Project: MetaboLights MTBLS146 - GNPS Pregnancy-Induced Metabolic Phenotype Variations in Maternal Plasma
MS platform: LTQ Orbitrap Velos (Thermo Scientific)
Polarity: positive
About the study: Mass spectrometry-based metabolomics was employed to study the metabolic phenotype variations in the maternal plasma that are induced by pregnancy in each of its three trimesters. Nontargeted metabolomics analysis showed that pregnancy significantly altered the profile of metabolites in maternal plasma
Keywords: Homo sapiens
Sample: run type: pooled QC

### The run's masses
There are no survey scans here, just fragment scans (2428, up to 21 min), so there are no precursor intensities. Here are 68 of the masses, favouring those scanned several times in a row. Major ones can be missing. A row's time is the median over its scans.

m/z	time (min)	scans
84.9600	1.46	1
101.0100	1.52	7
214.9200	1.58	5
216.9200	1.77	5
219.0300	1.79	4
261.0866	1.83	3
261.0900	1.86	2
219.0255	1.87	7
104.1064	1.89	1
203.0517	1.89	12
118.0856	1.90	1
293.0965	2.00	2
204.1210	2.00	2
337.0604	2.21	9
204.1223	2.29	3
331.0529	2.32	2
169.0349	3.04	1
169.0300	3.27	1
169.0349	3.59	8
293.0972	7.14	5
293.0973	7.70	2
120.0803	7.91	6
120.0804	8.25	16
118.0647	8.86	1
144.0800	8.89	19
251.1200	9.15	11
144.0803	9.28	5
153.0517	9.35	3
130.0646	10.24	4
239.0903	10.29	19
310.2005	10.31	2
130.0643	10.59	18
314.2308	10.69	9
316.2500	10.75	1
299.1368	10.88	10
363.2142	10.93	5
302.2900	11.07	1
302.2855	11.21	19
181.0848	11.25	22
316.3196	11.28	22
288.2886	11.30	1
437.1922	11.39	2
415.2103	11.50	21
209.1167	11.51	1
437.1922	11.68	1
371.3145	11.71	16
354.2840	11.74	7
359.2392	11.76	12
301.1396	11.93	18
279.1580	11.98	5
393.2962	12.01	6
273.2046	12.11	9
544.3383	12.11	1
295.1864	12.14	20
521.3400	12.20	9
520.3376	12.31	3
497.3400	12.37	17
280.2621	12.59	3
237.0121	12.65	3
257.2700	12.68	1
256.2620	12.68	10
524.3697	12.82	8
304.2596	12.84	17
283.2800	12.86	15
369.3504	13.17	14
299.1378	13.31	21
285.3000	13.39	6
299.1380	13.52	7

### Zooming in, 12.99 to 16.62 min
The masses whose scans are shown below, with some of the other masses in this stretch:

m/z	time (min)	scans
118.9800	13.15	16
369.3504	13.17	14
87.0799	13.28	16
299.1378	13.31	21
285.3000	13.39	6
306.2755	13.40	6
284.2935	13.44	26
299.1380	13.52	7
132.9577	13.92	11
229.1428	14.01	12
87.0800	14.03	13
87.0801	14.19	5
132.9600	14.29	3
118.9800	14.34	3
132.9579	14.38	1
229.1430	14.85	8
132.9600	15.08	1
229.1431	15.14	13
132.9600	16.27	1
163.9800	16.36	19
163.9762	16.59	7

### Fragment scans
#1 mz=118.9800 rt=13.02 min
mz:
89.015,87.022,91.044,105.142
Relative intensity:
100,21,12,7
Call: Reads as inorganic or metal-containing ion. A better scan would help confirm this. Confidence 0.78.

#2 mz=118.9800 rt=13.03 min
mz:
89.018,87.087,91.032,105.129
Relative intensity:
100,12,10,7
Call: Reads as inorganic or metal-containing ion. A better scan would help confirm this. Confidence 0.78.

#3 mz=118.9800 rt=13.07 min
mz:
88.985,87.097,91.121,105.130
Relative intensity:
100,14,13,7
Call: Reads as inorganic or metal-containing ion. A better scan would help confirm this. Confidence 0.78.

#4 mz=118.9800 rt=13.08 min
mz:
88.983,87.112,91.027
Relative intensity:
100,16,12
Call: Reads as inorganic or metal-containing ion. A better scan would help confirm this. Confidence 0.78.

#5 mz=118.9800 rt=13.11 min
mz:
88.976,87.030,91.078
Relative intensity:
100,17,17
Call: Reads as inorganic or metal-containing ion. A better scan would help confirm this. Confidence 0.78.

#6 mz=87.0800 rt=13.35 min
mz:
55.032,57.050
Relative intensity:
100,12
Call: Ion formula probably C5H11O+. A better scan would help confirm this. Much of the strong signal is not assigned to this ion.

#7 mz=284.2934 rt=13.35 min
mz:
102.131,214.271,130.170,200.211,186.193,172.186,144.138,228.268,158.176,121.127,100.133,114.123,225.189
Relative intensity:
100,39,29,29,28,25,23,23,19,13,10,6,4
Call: Ion formula probably C18H38NO+. A better scan would help confirm this. Much of the strong signal is not assigned to this ion.

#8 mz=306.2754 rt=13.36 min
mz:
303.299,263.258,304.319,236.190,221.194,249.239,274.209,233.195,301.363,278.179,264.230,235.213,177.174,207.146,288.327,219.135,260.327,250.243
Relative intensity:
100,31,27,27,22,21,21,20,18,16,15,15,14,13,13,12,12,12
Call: Ion formula probably C18H37NNaO+. This ion alone may not settle the call. Much of the strong signal is not assigned to this ion.

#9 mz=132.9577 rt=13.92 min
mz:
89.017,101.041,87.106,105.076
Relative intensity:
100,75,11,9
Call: Reads as inorganic or metal-containing ion. A better scan would help confirm this. Confidence 0.71.

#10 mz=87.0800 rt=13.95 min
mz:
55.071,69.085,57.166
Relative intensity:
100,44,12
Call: Ion formula probably C5H11O+. A better scan would help confirm this. Much of the strong signal is not assigned to this ion.

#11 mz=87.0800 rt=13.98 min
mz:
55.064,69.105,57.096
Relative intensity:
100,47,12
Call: Ion formula probably C5H11O+. A better scan would help confirm this. Much of the strong signal is not assigned to this ion.

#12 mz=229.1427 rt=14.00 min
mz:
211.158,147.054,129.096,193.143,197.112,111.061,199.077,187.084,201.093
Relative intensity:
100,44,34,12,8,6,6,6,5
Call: The ion is C12H21O4+. A better scan would help confirm this. Much of the strong signal is not assigned to this ion.

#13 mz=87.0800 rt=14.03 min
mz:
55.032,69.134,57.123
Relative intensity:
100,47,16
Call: The ion is C5H11O+. A better scan would help confirm this. Much of the strong signal is not assigned to this ion.

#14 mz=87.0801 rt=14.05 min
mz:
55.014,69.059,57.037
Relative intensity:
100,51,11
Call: Ion formula probably C5H11O+. A better scan would help confirm this. Much of the strong signal is not assigned to this ion.

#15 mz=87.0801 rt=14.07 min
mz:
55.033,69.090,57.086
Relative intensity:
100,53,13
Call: Ion formula probably C5H11O+. A better scan would help confirm this. Much of the strong signal is not assigned to this ion.

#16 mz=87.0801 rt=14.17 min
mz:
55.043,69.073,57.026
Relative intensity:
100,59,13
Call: The ion is C5H11O+. A better scan would help confirm this. Much of the strong signal is not assigned to this ion.

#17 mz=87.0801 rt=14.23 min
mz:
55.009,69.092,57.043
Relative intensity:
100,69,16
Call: Ion formula probably C5H11O+. A better scan would help confirm this. Much of the strong signal is not assigned to this ion.

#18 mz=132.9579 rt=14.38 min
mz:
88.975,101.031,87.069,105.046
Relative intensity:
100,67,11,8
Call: Reads as inorganic or metal-containing ion. A better scan would help confirm this. Confidence 0.65.

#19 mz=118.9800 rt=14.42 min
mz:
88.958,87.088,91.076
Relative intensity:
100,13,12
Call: Reads as inorganic or metal-containing ion. A better scan would help confirm this. Confidence 0.78.

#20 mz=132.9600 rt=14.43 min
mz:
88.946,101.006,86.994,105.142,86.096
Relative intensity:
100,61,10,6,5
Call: Reads as inorganic or metal-containing ion. A better scan would help confirm this. Confidence 0.78.

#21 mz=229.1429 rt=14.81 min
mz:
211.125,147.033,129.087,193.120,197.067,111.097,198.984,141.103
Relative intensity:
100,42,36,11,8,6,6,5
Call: Ion formula probably C12H21O4+. A better scan would help confirm this. Much of the strong signal is not assigned to this ion.

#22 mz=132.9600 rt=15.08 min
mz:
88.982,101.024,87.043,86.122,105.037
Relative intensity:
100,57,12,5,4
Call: Reads as inorganic or metal-containing ion. A better scan would help confirm this. Confidence 0.78.

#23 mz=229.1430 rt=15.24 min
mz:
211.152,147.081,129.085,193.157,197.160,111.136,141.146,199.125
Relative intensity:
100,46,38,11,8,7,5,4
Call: Ion formula probably C12H21O4+. A better scan would help confirm this. Much of the strong signal is not assigned to this ion.

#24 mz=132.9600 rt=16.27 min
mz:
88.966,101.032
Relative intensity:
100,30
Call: Reads as inorganic or metal-containing ion. A better scan would help confirm this. Confidence 0.78.

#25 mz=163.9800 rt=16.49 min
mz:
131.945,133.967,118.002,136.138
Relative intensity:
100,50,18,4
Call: Reads as inorganic or metal-containing ion. A better scan would help confirm this. Confidence 0.78.

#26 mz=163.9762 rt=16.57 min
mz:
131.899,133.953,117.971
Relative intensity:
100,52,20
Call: Reads as inorganic or metal-containing ion. A better scan would help confirm this. Confidence 0.70.

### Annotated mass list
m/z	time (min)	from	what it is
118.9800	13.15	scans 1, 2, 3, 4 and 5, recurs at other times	probably an inorganic or metal-containing ion (perhaps background, or a peak's tail)
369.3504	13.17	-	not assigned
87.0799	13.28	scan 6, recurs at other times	tentatively C5H11O+ (the spectrum may be mixed) (perhaps background, or a peak's tail)
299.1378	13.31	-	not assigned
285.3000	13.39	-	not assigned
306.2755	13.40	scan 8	tentatively C18H37NNaO+ (the spectrum may be mixed)
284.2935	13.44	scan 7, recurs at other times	tentatively C18H38NO+ (the spectrum may be mixed) (perhaps background, or a peak's tail)
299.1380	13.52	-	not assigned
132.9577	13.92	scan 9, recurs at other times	probably an inorganic or metal-containing ion (perhaps background, or a peak's tail)
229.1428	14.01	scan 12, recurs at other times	probably C12H21O4+ (the spectrum may be mixed) (perhaps background, or a peak's tail)
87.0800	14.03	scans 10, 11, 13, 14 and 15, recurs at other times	tentatively C5H11O+ (the spectrum may be mixed) (perhaps background, or a peak's tail)
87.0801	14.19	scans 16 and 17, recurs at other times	probably C5H11O+ (the spectrum may be mixed) (perhaps background, or a peak's tail)
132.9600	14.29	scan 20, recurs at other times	probably an inorganic or metal-containing ion (perhaps background, or a peak's tail)
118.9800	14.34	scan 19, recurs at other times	probably an inorganic or metal-containing ion (perhaps background, or a peak's tail)
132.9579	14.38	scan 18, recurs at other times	probably an inorganic or metal-containing ion (perhaps background, or a peak's tail)
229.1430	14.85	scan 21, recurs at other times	tentatively C12H21O4+ (the spectrum may be mixed) (perhaps background, or a peak's tail)
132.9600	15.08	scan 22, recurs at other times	probably an inorganic or metal-containing ion (perhaps background, or a peak's tail)
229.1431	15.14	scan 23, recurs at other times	tentatively C12H21O4+ (the spectrum may be mixed) (perhaps background, or a peak's tail)
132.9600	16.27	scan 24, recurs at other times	probably an inorganic or metal-containing ion (perhaps background, or a peak's tail)
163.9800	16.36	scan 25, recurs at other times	probably an inorganic or metal-containing ion (perhaps background, or a peak's tail)
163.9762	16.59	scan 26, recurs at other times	probably an inorganic or metal-containing ion (perhaps background, or a peak's tail)